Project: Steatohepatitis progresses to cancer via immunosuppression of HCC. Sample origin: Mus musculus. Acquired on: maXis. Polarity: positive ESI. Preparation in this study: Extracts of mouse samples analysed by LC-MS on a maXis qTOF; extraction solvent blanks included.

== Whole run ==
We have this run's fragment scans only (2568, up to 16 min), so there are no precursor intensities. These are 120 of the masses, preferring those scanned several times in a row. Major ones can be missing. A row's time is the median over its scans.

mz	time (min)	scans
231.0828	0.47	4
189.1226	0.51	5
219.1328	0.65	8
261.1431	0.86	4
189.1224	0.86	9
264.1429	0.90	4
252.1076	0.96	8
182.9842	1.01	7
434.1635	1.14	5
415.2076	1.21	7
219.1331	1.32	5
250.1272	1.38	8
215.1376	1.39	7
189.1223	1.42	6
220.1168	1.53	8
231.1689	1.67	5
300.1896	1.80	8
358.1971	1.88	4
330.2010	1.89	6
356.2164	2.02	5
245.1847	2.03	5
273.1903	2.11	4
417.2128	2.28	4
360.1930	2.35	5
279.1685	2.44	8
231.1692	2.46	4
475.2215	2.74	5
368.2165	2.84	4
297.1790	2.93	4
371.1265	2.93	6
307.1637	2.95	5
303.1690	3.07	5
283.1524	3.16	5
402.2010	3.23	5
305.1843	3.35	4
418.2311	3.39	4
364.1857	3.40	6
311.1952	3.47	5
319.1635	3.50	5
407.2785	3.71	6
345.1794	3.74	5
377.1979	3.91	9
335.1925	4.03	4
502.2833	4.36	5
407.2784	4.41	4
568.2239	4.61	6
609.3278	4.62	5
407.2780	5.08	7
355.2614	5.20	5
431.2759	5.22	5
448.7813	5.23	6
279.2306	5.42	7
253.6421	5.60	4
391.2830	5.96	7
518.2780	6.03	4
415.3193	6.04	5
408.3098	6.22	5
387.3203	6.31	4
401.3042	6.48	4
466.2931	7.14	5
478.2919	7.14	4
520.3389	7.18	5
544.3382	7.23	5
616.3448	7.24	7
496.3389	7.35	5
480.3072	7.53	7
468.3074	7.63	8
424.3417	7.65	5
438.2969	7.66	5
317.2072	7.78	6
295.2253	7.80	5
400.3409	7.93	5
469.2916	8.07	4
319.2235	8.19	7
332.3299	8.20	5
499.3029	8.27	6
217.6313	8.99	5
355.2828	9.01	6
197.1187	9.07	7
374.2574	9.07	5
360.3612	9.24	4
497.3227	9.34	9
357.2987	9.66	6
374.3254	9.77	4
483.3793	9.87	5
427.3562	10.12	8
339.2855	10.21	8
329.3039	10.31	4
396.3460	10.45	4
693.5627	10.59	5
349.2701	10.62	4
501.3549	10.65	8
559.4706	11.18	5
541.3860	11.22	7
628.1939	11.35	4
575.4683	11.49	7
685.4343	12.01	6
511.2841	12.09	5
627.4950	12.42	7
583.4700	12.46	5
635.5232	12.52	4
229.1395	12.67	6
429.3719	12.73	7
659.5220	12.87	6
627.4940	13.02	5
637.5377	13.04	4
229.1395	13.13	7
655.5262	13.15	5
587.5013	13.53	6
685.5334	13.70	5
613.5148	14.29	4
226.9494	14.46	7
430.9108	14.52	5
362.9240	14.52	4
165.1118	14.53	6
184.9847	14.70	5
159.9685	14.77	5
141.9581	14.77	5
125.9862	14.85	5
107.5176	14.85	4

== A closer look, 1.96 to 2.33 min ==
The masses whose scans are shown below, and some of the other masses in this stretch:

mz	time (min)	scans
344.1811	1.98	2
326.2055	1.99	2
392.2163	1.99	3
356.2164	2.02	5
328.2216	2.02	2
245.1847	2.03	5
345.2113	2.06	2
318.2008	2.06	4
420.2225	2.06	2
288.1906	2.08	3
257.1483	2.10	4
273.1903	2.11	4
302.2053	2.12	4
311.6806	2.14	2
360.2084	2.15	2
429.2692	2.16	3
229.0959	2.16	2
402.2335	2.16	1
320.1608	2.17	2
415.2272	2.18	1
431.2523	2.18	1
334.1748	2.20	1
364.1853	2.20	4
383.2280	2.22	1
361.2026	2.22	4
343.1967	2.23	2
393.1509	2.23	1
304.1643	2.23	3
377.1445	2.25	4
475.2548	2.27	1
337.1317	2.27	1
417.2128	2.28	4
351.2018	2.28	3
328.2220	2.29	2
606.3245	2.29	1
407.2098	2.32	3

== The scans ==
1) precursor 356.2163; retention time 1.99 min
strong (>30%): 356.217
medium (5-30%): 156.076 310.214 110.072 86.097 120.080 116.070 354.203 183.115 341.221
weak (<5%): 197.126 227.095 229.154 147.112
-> Best ion formula, uncertain: C17H30N3O5+. (p = 0.66).
Peak assignments:
  86.097: C5H12N+
  110.072: C5H8N3+
  116.070: C5H10NO2+
  120.080: C8H10N+
  147.112: C6H15N2O2+
  156.076: C6H10N3O2+
  183.115: C14H15+
  227.095: C14H13NO2+•
  229.154: C11H21N2O3+ (C6H9NO2 lost)
  310.214: C16H28N3O3+ (CH2O2 lost)
  356.217: precursor

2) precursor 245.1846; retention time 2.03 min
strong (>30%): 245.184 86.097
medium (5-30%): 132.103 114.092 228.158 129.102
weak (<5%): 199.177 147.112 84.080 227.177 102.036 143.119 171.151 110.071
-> Likely formula C12H24N2O3 ([M+H]+, ion C12H25N2O3+). (p = 0.94). Likely class: Carboxylic acids and derivatives.
Possible structures for C12H24N2O3 [M+H]+ (probability):
  2-(6-aminohexanoylamino)-4-methylpentanoic acid, CC(C)CC(NC(=O)CCCCCN)C(=O)O: 0.21
  2-(6-aminohexanoylamino)-3-methylpentanoic acid, CCC(C)C(NC(=O)CCCCCN)C(=O)O: 0.08
  N-(6-aminohexanoyl)-6-aminohexanoic acid, NCCCCCC(=O)NCCCCCC(=O)O: 0.07
  not listed: 0.64
Peak assignments:
  84.080: C5H10N+ (C7H15NO3 lost)
  86.097: C5H12N+ (C7H13NO3 lost)
  114.092: C6H12NO+ (C6H13NO2 lost)
  129.102: C6H13N2O+ (C6H12O2 lost)
  132.103: C6H14NO2+ (C6H11NO lost)
  147.112: C6H15N2O2+ (C6H10O lost)
  228.158: C12H22NO3+ (NH3 lost)
  245.184: precursor

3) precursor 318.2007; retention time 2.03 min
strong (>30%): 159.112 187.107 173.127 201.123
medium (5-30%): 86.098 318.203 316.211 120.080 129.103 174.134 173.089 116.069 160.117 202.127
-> Likely formula C14H27N3O5 ([M+H]+, ion C14H28N3O5+). (p = 0.94). Likely class: Carboxylic acids and derivatives.
Possible structures for C14H27N3O5 [M+H]+ (probability):
  Ser-Val-Ile, CCC(C)C(NC(=O)C(NC(=O)C(N)CO)C(C)C)C(=O)O: 0.12
  Ser-Val-Leu, CC(C)CC(NC(=O)C(NC(=O)C(N)CO)C(C)C)C(=O)O: 0.06
  not listed: 0.82
Peak assignments:
  120.080: C8H10N+
  159.112: C7H15N2O2+ (C7H13NO3 lost)
  173.127: C8H17N2O2+ (C6H11NO3 lost)
  187.107: C8H15N2O3+ (C6H13NO2 lost)
  201.123: C9H17N2O3+ (C5H11NO2 lost)
  318.203: precursor

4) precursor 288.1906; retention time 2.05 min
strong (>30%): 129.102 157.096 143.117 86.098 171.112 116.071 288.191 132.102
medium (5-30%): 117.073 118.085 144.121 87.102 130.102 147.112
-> Likely formula C13H25N3O4 ([M+H]+, ion C13H26N3O4+). (p = 0.98).
Possible structures for C13H25N3O4 [M+H]+ (probability):
  Gly-Val-Leu, CC(C)CC(NC(=O)C(NC(=O)CN)C(C)C)C(=O)O: 0.16
  Gly-Leu-Val, CC(C)CC(NC(=O)CN)C(=O)NC(C(=O)O)C(C)C: 0.11
  Gly-Val-Ile, CCC(C)C(NC(=O)C(NC(=O)CN)C(C)C)C(=O)O: 0.09
  Gly-Ile-Val, CCC(C)C(NC(=O)CN)C(=O)NC(C(=O)O)C(C)C: 0.07
  not listed: 0.57
Peak assignments:
  116.071: C5H10NO2+ (C8H16N2O2 lost)
  118.085: C5H12NO2+ (C8H14N2O2 lost)
  129.102: C6H13N2O+ (C7H13NO3 lost)
  132.102: C6H14NO2+ (C7H12N2O2 lost)
  143.117: C7H15N2O+ (C6H11NO3 lost)
  147.112: C6H15N2O2+ (C7H11NO2 lost)
  157.096: C7H13N2O2+ (C6H13NO2 lost)
  171.112: C8H15N2O2+ (C5H11NO2 lost)
  288.191: precursor

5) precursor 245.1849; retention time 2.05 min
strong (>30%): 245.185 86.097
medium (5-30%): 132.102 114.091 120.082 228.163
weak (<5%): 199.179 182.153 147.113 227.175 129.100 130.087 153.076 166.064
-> Likely formula C12H24N2O3 ([M+H]+, ion C12H25N2O3+). (p = 0.93). Likely class: Carboxylic acids and derivatives.
Possible structures for C12H24N2O3 [M+H]+ (probability):
  2-(6-aminohexanoylamino)-4-methylpentanoic acid, CC(C)CC(NC(=O)CCCCCN)C(=O)O: 0.21
  2-(6-aminohexanoylamino)-3-methylpentanoic acid, CCC(C)C(NC(=O)CCCCCN)C(=O)O: 0.08
  N-(6-aminohexanoyl)-6-aminohexanoic acid, NCCCCCC(=O)NCCCCCC(=O)O: 0.07
  not listed: 0.64
Peak assignments:
  86.097: C5H12N+ (C7H13NO3 lost)
  114.091: C6H12NO+ (C6H13NO2 lost)
  130.087: C6H12NO2+ (C6H13NO lost)
  132.102: C6H14NO2+ (C6H11NO lost)
  147.113: C6H15N2O2+ (C6H10O lost)
  182.153: C11H20NO+ (CH5NO2 lost)
  199.179: C11H23N2O+ (CH2O2 lost)
  227.175: C12H23N2O2+ (H2O lost)
  245.185: precursor

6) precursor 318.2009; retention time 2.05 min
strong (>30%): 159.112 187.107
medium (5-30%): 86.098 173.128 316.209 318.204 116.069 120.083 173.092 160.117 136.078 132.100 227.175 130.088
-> Likely formula C14H27N3O5 ([M+H]+, ion C14H28N3O5+). (p = 0.94). Likely class: Carboxylic acids and derivatives.
Possible structures for C14H27N3O5 [M+H]+ (probability):
  Ser-Val-Ile, CCC(C)C(NC(=O)C(NC(=O)C(N)CO)C(C)C)C(=O)O: 0.12
  Ser-Val-Leu, CC(C)CC(NC(=O)C(NC(=O)C(N)CO)C(C)C)C(=O)O: 0.06
  not listed: 0.82
Peak assignments:
  116.069: C5H10NO2+
  132.100: C6H14NO2+ (C8H14N2O3 lost)
  159.112: C7H15N2O2+ (C7H13NO3 lost)
  173.092: C7H13N2O3+ (C7H15NO2 lost)
  173.128: C8H17N2O2+ (C6H11NO3 lost)
  187.107: C8H15N2O3+ (C6H13NO2 lost)
  227.175: C12H23N2O2+ (C2H5NO3 lost)
  318.204: precursor

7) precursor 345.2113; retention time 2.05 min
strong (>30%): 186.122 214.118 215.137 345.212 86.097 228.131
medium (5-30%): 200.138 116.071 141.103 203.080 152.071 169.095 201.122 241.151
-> Likely formula C15H28N4O5 ([M+H]+, ion C15H29N4O5+). (p = 0.95).
Possible structures for C15H28N4O5 [M+H]+ (probability):
  Asn-Val-Ile, CCC(C)C(NC(=O)C(NC(=O)C(N)CC(N)=O)C(C)C)C(=O)O: 0.07
  Asn-Val-Leu, CC(C)CC(NC(=O)C(NC(=O)C(N)CC(N)=O)C(C)C)C(=O)O: 0.05
  Asn-Ile-Val, CCC(C)C(NC(=O)C(N)CC(N)=O)C(=O)NC(C(=O)O)C(C)C: 0.03
  not listed: 0.85
Peak assignments:
  86.097: C5H12N+
  116.071: C5H10NO2+
  141.103: C7H13N2O+
  152.071: C8H10NO2+ (C7H19N3O3 lost)
  169.095: C8H13N2O2+ (C7H16N2O3 lost)
  186.122: C8H16N3O2+ (C7H13NO3 lost)
  200.138: C9H18N3O2+ (C6H11NO3 lost)
  201.122: C9H17N2O3+ (C6H12N2O2 lost)
  214.118: C9H16N3O3+ (C6H13NO2 lost)
  241.151: C7H21N4O5+ (C8H8 lost)
  345.212: precursor

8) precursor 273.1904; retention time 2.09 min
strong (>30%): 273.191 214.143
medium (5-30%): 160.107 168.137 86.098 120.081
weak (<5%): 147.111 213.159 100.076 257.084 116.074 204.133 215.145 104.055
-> Likely formula C12H24N4O3 ([M+H]+, ion C12H25N4O3+). (p = 0.95). Likely class: Carboxylic acids and derivatives.
Possible structures for C12H24N4O3 [M+H]+ (probability):
  CCC(C)C(NC(=O)CCCCNC(=N)N)C(=O)O (in silico): 0.13
  CC(C)CC(NC(=O)CCCCNC(=N)N)C(=O)O (in silico): 0.08
  not listed: 0.79
Peak assignments:
  100.076: C5H10NO+ (C7H15N3O2 lost)
  120.081: C8H10N+
  147.111: C6H15N2O2+ (C6H10N2O lost)
  160.107: C6H14N3O2+ (C6H11NO lost)
  168.137: C10H18NO+ (C2H7N3O2 lost)
  204.133: C8H18N3O3+ (C4H7N lost)
  213.159: C11H21N2O2+ (CH4N2O lost)
  214.143: C11H20NO3+ (CH5N3 lost)
  273.191: precursor

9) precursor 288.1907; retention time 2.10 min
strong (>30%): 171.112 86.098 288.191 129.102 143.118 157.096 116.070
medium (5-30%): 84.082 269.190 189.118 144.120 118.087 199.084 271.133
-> Likely formula C13H25N3O4 ([M+H]+, ion C13H26N3O4+). (p = 0.95).
Possible structures for C13H25N3O4 [M+H]+ (probability):
  Gly-Val-Leu, CC(C)CC(NC(=O)C(NC(=O)CN)C(C)C)C(=O)O: 0.16
  Gly-Leu-Val, CC(C)CC(NC(=O)CN)C(=O)NC(C(=O)O)C(C)C: 0.11
  Gly-Val-Ile, CCC(C)C(NC(=O)C(NC(=O)CN)C(C)C)C(=O)O: 0.09
  Gly-Ile-Val, CCC(C)C(NC(=O)CN)C(=O)NC(C(=O)O)C(C)C: 0.07
  not listed: 0.57
Peak assignments:
  116.070: C5H10NO2+ (C8H16N2O2 lost)
  129.102: C6H13N2O+ (C7H13NO3 lost)
  143.118: C7H15N2O+ (C6H11NO3 lost)
  157.096: C7H13N2O2+ (C6H13NO2 lost)
  171.112: C8H15N2O2+ (C5H11NO2 lost)
  199.084: C9H13NO4+•
  288.191: precursor

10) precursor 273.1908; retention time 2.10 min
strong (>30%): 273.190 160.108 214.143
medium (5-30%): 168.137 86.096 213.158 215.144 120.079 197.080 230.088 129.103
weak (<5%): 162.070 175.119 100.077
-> Likely formula C12H24N4O3 ([M+H]+, ion C12H25N4O3+). (p = 0.94). Likely class: Carboxylic acids and derivatives.
Possible structures for C12H24N4O3 [M+H]+ (probability):
  CCC(C)C(NC(=O)CCCCNC(=N)N)C(=O)O (in silico): 0.13
  CC(C)CC(NC(=O)CCCCNC(=N)N)C(=O)O (in silico): 0.08
  not listed: 0.79
Peak assignments:
  86.096: C5H12N+ (C7H13N3O3 lost)
  120.079: C8H10N+
  129.103: C6H13N2O+ (C6H12N2O2 lost)
  160.108: C6H14N3O2+ (C6H11NO lost)
  168.137: C10H18NO+ (C2H7N3O2 lost)
  175.119: C6H15N4O2+ (C6H10O lost)
  213.158: C11H21N2O2+ (CH4N2O lost)
  214.143: C11H20NO3+ (CH5N3 lost)
  273.190: precursor

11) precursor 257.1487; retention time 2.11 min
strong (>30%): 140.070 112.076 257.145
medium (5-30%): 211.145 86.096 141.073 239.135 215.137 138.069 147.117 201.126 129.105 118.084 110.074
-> The ion is C12H21N2O4+. (p = 0.98). Likely class: Carboxylic acids and derivatives.
Peak assignments:
  86.096: C5H12N+ (C7H9NO4 lost)
  112.076: C6H10NO+ (C6H11NO3 lost)
  140.070: C7H10NO2+ (C5H11NO2 lost)
  147.117: C11H15+ (CH6N2O4 lost)
  211.145: C11H19N2O2+ (CH2O2 lost)
  215.137: C10H19N2O3+ (C2H2O lost)

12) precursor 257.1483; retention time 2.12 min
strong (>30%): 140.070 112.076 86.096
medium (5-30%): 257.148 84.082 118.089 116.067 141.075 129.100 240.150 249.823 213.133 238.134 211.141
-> The ion is C12H21N2O4+. (p = 0.97).
Peak assignments:
  86.096: C5H12N+ (C7H9NO4 lost)
  112.076: C6H10NO+ (C6H11NO3 lost)
  140.070: C7H10NO2+ (C5H11NO2 lost)
  257.148: precursor

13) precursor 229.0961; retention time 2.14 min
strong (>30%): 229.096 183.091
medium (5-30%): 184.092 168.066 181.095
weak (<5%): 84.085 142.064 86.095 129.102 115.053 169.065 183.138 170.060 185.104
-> [M+H]+ of C13H12N2O2; best candidate, uncertain: CC1=NC(C(=O)O)Cc2c1[nH]c1ccccc21. (p = 0.69).
Possible structures for C13H12N2O2 [M+H]+ (probability):
  CC1=NC(C(=O)O)Cc2c1[nH]c1ccccc21: 0.69
  not listed: 0.31
Peak assignments:
  115.053: C9H7+ (C4H6N2O2 lost)
  142.064: C10H8N+ (C3H5NO2 lost)
  168.066: C11H8N2+•
  183.091: C12H11N2+ (CH2O2 lost)
  229.096: precursor

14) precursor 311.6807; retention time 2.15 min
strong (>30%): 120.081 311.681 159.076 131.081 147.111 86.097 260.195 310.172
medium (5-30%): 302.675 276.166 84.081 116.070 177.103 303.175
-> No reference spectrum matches. No formula scored well. By mass alone: 86.097 C5H12N+, 84.081 C5H10N+. Often a marker: 86.097 (leucine or isoleucine immonium), 84.081 (lysine or pipecolate immonium); isomers are possible.

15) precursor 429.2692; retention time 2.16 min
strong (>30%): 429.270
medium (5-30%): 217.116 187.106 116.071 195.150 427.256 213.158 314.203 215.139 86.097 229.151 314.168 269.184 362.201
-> Best ion formula, uncertain: C20H37N4O6+. (p = 0.52).
Peak assignments:
  86.097: C5H12N+
  116.071: C5H10NO2+
  187.106: C8H15N2O3+
  195.150: C11H19N2O+
  213.158: C11H21N2O2+
  215.139: C10H19N2O3+
  269.184: C14H25N2O3+ (C6H12N2O3 lost)
  314.168: C14H24N3O5+ (C6H13NO lost)
  429.270: precursor

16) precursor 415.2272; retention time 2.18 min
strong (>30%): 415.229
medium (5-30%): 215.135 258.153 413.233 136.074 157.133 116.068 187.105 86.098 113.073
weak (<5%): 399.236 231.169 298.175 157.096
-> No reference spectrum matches. No formula scored well.

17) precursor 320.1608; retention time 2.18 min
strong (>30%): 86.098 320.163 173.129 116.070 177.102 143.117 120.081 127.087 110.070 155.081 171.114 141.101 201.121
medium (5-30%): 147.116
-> Best ion formula, uncertain: C13H26N3O4S+. This spectrum alone may not be enough to confirm it. (p = 0.64).
Possible structures for C13H25N3O4S [M+H]+ (probability):
  Met-Leu-Gly, CSCCC(N)C(=O)NC(CC(C)C)C(=O)NCC(=O)O: 0.06
  Met-Ile-Gly, CCC(C)C(NC(=O)C(N)CCSC)C(=O)NCC(=O)O: 0.04
  not listed: 0.90
Peak assignments:
  116.070: C5H10NO2+
  120.081: C8H10N+
  127.087: C6H11N2O+ (C7H15NO3S lost)
  141.101: C7H13N2O+ (C6H13NO3S lost)
  143.117: C7H15N2O+ (C6H11NO3S lost)
  147.116: C11H15+
  155.081: C7H11N2O2+ (C6H15NO2S lost)
  173.129: C8H17N2O2+ (C5H9NO2S lost)
  177.102: C10H13N2O+
  201.121: C9H17N2O3+ (C4H9NOS lost)
  320.163: precursor

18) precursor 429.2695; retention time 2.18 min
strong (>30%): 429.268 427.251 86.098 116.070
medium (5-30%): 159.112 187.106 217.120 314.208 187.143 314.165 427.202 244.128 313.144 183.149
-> Likely formula C20H36N4O6 ([M+H]+, ion C20H37N4O6+). This scan alone may not settle the call. (p = 0.88).
Peak assignments:
  116.070: C5H10NO2+
  159.112: C7H15N2O2+
  183.149: C10H19N2O+
  187.106: C8H15N2O3+
  187.143: C9H19N2O2+
  244.128: C10H18N3O4+ (C10H19NO2 lost)
  429.268: precursor

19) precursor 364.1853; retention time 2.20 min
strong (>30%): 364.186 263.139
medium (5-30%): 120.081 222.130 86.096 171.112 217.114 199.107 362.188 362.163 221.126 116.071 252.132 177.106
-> Best ion formula, uncertain: C18H26N3O5+. (p = 0.55).
Possible structures for C18H25N3O5 [M+H]+ (probability):
  Thr-Pro-Phe, CC(O)C(N)C(=O)N1CCCC1C(=O)NC(Cc1ccccc1)C(=O)O: 0.14
  Thr-Phe-Pro, CC(O)C(N)C(=O)NC(Cc1ccccc1)C(=O)N1CCCC1C(=O)O: 0.04
  not listed: 0.82
Peak assignments:
  86.096: C5H12N+
  116.071: C5H10NO2+
  120.081: C8H10N+
  171.112: C8H15N2O2+ (C10H11NO3 lost)
  199.107: C9H15N2O3+ (C9H11NO2 lost)
  252.132: C12H18N3O3+ (C6H8O2 lost)
  263.139: C14H19N2O3+ (C4H7NO2 lost)
  364.186: precursor

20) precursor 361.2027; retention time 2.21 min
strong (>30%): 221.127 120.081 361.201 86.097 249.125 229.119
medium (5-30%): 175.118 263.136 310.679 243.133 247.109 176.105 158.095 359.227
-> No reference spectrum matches. No formula scored well. By mass alone: 120.081 C8H10N+, 86.097 C5H12N+. Often a marker: 120.081 (phenylalanine immonium), 86.097 (leucine or isoleucine immonium); isomers are possible.

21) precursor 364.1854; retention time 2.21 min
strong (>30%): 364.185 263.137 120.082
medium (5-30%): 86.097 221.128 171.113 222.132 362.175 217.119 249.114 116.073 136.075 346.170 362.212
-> Likely formula C18H25N3O5 ([M+H]+, ion C18H26N3O5+). (p = 0.76).
Possible structures for C18H25N3O5 [M+H]+ (probability):
  Thr-Pro-Phe, CC(O)C(N)C(=O)N1CCCC1C(=O)NC(Cc1ccccc1)C(=O)O: 0.05
  Thr-Phe-Pro, CC(O)C(N)C(=O)NC(Cc1ccccc1)C(=O)N1CCCC1C(=O)O: 0.05
  not listed: 0.90
Peak assignments:
  86.097: C5H12N+
  136.075: C8H10NO+
  171.113: C8H15N2O2+ (C10H11NO3 lost)
  217.119: C9H17N2O4+ (C9H9NO lost)
  221.128: C12H17N2O2+ (C6H9NO3 lost)
  222.132: C9H20NO5+ (C9H6N2 lost)
  249.114: C17H15NO+•
  263.137: C14H19N2O3+ (C4H7NO2 lost)
  364.185: precursor

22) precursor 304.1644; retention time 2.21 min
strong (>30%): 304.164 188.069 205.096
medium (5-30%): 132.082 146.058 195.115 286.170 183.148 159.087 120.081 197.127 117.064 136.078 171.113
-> [M+H]+ of C16H21N3O3; probably Val-trp, CC(C)C(N)C(=O)NC(Cc1c[nH]c2ccccc12)C(=O)O or a near isomer.

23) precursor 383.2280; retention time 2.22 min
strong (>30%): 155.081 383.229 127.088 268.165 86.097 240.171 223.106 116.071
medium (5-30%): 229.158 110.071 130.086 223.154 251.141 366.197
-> Best ion formula, uncertain: C18H31N4O5+. (p = 0.57).
Possible structures for C18H30N4O5 [M+H]+ (probability):
  CCC(C)C(NC(=O)C1CCCN1C(=O)CN)C(=O)N1CCCC1C(=O)O: 0.19
  CC(C)CC(NC(=O)C1CCCN1C(=O)CN)C(=O)N1CCCC1C(=O)O (in silico): 0.03
  not listed: 0.78
Peak assignments:
  86.097: C5H12N+
  110.071: C5H8N3+
  116.071: C5H10NO2+
  130.086: C6H12NO2+
  155.081: C7H11N2O2+
  223.106: C11H15N2O3+ (C7H16N2O2 lost)
  229.158: C16H21O+ (C2H10N4O4 lost)
  251.141: C16H17N3+•
  268.165: C13H22N3O3+ (C5H9NO2 lost)
  383.229: precursor

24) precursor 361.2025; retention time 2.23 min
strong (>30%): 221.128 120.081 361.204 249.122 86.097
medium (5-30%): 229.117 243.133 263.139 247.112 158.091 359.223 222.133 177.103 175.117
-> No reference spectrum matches. No formula scored well. By mass alone: 120.081 C8H10N+, 86.097 C5H12N+. Often a marker: 120.081 (phenylalanine immonium), 86.097 (leucine or isoleucine immonium); isomers are possible.

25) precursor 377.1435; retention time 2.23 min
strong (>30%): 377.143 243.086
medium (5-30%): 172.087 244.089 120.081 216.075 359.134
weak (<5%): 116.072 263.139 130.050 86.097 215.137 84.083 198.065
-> [M+H]+ of C17H20N4O6; best candidate, uncertain: Riboflavin, Cc1cc2nc3c(=O)[nH]c(=O)nc-3n(CC(O)C(O)C(O)CO)c2cc1C. (p = 0.61).
Possible structures for C17H20N4O6 [M+H]+ (probability):
  Riboflavin, Cc1cc2nc3c(=O)[nH]c(=O)nc-3n(CC(O)C(O)C(O)CO)c2cc1C: 0.61
  Cc1cc2nc(-c3nnco3)c(=O)n(CC(O)C(O)C(O)CO)c2cc1C: 0.11
  Cc1cc2nc3[nH]c(=O)n(CC(O)C(O)C(O)CO)c(=O)c3nc2cc1C: 0.08
  Cc1cccc2c1nc1c(=O)n(C)c(=O)nc-1n2CC(O)C(O)C(O)CO: 0.06
  not listed: 0.14
Peak assignments:
  120.081: C8H10N+
  130.050: C5H8NO3+
  172.087: C10H10N3+
  198.065: C11H8N3O+ (C6H13NO5 lost)
  216.075: C11H10N3O2+ (C6H11NO4 lost)
  263.139: C14H19N2O3+ (C3H2N2O3 lost)
  359.134: C17H19N4O5+ (H2O lost)
  377.143: precursor

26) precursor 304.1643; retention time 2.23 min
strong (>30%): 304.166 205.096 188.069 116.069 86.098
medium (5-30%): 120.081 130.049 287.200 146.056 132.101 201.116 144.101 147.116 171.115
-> [M+H]+ of C16H21N3O3; a weak lead is Val-trp, CC(C)C(N)C(=O)NC(Cc1c[nH]c2ccccc12)C(=O)O or something close to it. (p = 0.52). Likely class: Carboxylic acids and derivatives.
Peak assignments:
  116.069: C5H10NO2+ (C11H12N2O lost)
  120.081: C8H10N+ (C8H12N2O3 lost)
  130.049: C5H8NO3+ (C11H14N2 lost)
  132.101: C6H14NO2+ (C10H8N2O lost)
  144.101: C7H14NO2+ (C9H8N2O lost)
  146.056: C4H8N3O3+ (C12H14 lost)
  147.116: C11H15+ (C5H7N3O3 lost)
  171.115: C13H15+ (C3H7N3O3 lost)
  188.069: C11H10NO2+ (C5H12N2O lost)
  205.096: C11H13N2O2+ (C5H9NO lost)
  304.166: precursor

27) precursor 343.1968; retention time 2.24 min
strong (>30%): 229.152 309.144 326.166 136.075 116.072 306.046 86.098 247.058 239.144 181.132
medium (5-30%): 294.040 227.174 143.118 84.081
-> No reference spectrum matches. No formula scored well. By mass alone: 143.118 C7H15N2O+, 84.081 C5H10N+. Often a marker: 84.081 (lysine or pipecolate immonium); isomers are possible.

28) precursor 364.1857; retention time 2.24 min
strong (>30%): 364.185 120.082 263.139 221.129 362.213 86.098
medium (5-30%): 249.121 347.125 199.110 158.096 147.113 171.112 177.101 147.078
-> Best ion formula, uncertain: C18H26N3O5+. (p = 0.58).
Possible structures for C18H25N3O5 [M+H]+ (probability):
  Thr-Phe-Pro, CC(O)C(N)C(=O)NC(Cc1ccccc1)C(=O)N1CCCC1C(=O)O: 0.23
  Thr-Pro-Phe, CC(O)C(N)C(=O)N1CCCC1C(=O)NC(Cc1ccccc1)C(=O)O: 0.06
  not listed: 0.71
Peak assignments:
  120.082: C8H10N+
  147.078: C8H9N3+•
  147.113: C6H15N2O2+
  158.096: C11H12N+
  171.112: C8H15N2O2+ (C10H11NO3 lost)
  177.101: C10H13N2O+ (C8H13NO4 lost)
  221.129: C12H17N2O2+ (C6H9NO3 lost)
  263.139: C14H19N2O3+ (C4H7NO2 lost)
  364.185: precursor

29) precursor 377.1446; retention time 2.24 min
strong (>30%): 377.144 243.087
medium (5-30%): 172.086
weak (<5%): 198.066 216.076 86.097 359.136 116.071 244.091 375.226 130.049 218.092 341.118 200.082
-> [M+H]+ of C17H20N4O6, probably Riboflavin, Cc1cc2nc3c(=O)[nH]c(=O)nc-3n(CC(O)C(O)C(O)CO)c2cc1C. (p = 0.90). Likely class: Pteridines and derivatives.
Possible structures for C17H20N4O6 [M+H]+ (probability):
  Riboflavin, Cc1cc2nc3c(=O)[nH]c(=O)nc-3n(CC(O)C(O)C(O)CO)c2cc1C: 0.90
  not listed: 0.10
Peak assignments:
  86.097: C5H12N+
  116.071: C5H10NO2+
  130.049: C5H8NO3+
  172.086: C10H10N3+
  198.066: C11H8N3O+ (C6H13NO5 lost)
  200.082: C11H10N3O+ (C6H11NO5 lost)
  216.076: C11H10N3O2+ (C6H11NO4 lost)
  218.092: C11H12N3O2+ (C6H9NO4 lost)
  359.136: C17H19N4O5+ (H2O lost)
  377.144: precursor

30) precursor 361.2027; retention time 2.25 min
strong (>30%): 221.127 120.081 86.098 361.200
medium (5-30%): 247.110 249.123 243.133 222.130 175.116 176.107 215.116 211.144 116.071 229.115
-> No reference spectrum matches. No formula scored well. By mass alone: 120.081 C8H10N+, 116.071 C5H10NO2+. Often a marker: 120.081 (phenylalanine immonium); isomers are possible.

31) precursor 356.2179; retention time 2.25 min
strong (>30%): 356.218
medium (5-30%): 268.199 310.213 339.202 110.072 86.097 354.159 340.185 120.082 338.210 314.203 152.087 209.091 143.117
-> Best ion formula, uncertain: C17H30N3O5+. This scan alone may not settle the call. (p = 0.60).
Peak assignments:
  86.097: C5H12N+
  143.117: C7H15N2O+
  209.091: C10H13N2O3+ (C7H17NO2 lost)
  268.199: C14H26N3O2+ (C3H4O3 lost)
  310.213: C16H28N3O3+ (CH2O2 lost)
  340.185: C16H26N3O5+ (CH4 lost)
  356.218: precursor

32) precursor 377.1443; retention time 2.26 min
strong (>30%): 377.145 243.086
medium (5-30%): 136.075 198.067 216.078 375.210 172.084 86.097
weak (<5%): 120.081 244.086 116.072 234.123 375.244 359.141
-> [M+H]+ of C17H20N4O6; best candidate, uncertain: Riboflavin, Cc1cc2nc3c(=O)[nH]c(=O)nc-3n(CC(O)C(O)C(O)CO)c2cc1C. (p = 0.63). Likely class: Pteridines and derivatives.
Possible structures for C17H20N4O6 [M+H]+ (probability):
  Riboflavin, Cc1cc2nc3c(=O)[nH]c(=O)nc-3n(CC(O)C(O)C(O)CO)c2cc1C: 0.63
  Cc1cc2nc(-c3nnco3)c(=O)n(CC(O)C(O)C(O)CO)c2cc1C: 0.10
  Cc1cc2nc3[nH]c(=O)n(CC(O)C(O)C(O)CO)c(=O)c3nc2cc1C: 0.07
  Cc1cccc2c1nc1c(=O)n(C)c(=O)nc-1n2CC(O)C(O)C(O)CO: 0.06
  Cc1cc2nc3c(=O)[nH]c(=O)[nH]c3nc2cc1CCC(O)C(O)C(O)CO: 0.04
  not listed: 0.10
Peak assignments:
  86.097: C5H12N+
  120.081: C8H10N+
  136.075: C8H10NO+
  198.067: C13H10O2+•
  216.078: C16H10N+
  234.123: C12H16N3O2+ (C5H5NO4 lost)
  244.086: C16H10N3+
  377.145: precursor

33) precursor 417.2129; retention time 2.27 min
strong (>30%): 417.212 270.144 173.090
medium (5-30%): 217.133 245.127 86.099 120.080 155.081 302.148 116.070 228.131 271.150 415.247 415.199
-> [M+H]+ of C21H28N4O5; probably NC(Cc1ccccc1)C(=O)N1CCCC1C(=O)NCC(=O)N1CCCC1C(=O)O or a near isomer. (p = 0.71).
Peak assignments:
  116.070: C5H10NO2+
  120.080: C8H10N+
  155.081: C7H11N2O2+
  173.090: C7H13N2O3+
  217.133: C13H17N2O+
  245.127: C14H17N2O2+ (C7H12N2O3 lost)
  270.144: C12H20N3O4+ (C9H9NO lost)
  302.148: C16H20N3O3+ (C5H9NO2 lost)
  417.212: precursor

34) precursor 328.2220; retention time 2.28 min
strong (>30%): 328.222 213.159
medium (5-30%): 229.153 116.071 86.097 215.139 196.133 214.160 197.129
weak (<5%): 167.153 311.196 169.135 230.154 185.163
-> The ion is C16H30N3O4+. (p = 1.00). Likely class: Carboxylic acids and derivatives.
Peak assignments:
  86.097: C5H12N+
  116.071: C5H10NO2+
  167.153: C10H19N2+ (C6H11NO4 lost)
  185.163: C10H21N2O+ (C6H9NO3 lost)
  196.133: C11H18NO2+ (C5H12N2O2 lost)
  197.129: C10H17N2O2+ (C6H13NO2 lost)
  213.159: C11H21N2O2+ (C5H9NO2 lost)
  215.139: C10H19N2O3+ (C6H11NO lost)
  229.153: C11H21N2O3+ (C5H9NO lost)
  311.196: C16H27N2O4+ (NH3 lost)
  328.222: precursor

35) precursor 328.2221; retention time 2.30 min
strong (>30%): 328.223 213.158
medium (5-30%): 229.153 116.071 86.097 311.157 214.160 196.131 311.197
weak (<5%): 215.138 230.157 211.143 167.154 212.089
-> The ion is C16H30N3O4+. (p = 0.98). Likely class: Carboxylic acids and derivatives.
Peak assignments:
  86.097: C5H12N+
  116.071: C5H10NO2+
  167.154: C10H19N2+ (C6H11NO4 lost)
  196.131: C11H18NO2+ (C5H12N2O2 lost)
  211.143: C11H19N2O2+ (C5H11NO2 lost)
  213.158: C11H21N2O2+ (C5H9NO2 lost)
  215.138: C10H19N2O3+ (C6H11NO lost)
  229.153: C11H21N2O3+ (C5H9NO lost)
  311.197: C16H27N2O4+ (NH3 lost)
  328.223: precursor

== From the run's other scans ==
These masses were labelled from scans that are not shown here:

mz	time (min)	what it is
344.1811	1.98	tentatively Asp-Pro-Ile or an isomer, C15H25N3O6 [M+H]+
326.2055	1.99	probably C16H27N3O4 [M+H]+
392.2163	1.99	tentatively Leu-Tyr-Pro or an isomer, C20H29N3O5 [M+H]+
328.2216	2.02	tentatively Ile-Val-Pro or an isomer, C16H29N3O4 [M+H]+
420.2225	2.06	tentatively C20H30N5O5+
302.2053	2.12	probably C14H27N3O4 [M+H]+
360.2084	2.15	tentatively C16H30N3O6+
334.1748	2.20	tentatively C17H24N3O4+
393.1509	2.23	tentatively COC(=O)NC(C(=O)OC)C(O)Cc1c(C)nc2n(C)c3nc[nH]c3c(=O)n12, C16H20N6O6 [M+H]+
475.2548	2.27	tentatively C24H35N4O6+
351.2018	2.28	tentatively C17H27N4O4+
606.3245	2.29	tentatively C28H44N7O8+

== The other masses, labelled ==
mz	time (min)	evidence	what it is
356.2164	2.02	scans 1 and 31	tentatively C17H30N3O5+
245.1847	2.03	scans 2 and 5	probably C12H24N2O3 [M+H]+
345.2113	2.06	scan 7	probably C15H28N4O5 [M+H]+
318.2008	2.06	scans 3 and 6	probably C14H27N3O5 [M+H]+
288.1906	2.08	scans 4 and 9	probably C13H25N3O4 [M+H]+
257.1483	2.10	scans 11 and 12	C12H21N2O4+
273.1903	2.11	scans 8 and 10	probably C12H24N4O3 [M+H]+
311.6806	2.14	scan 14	not assigned
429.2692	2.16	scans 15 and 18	probably C20H36N4O6 [M+H]+
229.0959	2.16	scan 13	tentatively CC1=NC(C(=O)O)Cc2c1[nH]c1ccccc21, C13H12N2O2 [M+H]+
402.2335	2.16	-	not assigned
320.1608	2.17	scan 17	tentatively C13H26N3O4S+
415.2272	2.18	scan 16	not assigned
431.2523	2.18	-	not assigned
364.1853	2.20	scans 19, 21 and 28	probably C18H25N3O5 [M+H]+
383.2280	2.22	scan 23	tentatively C18H31N4O5+
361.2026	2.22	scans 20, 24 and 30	not assigned
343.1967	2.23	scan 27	not assigned
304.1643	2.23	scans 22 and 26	likely Val-trp or an isomer, C16H21N3O3 [M+H]+
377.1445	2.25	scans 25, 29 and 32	likely Riboflavin, C17H20N4O6 [M+H]+
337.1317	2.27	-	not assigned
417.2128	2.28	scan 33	likely NC(Cc1ccccc1)C(=O)N1CCCC1C(=O)NCC(=O)N1CCCC1C(=O)O or an isomer, C21H28N4O5 [M+H]+
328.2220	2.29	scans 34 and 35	C16H30N3O4+
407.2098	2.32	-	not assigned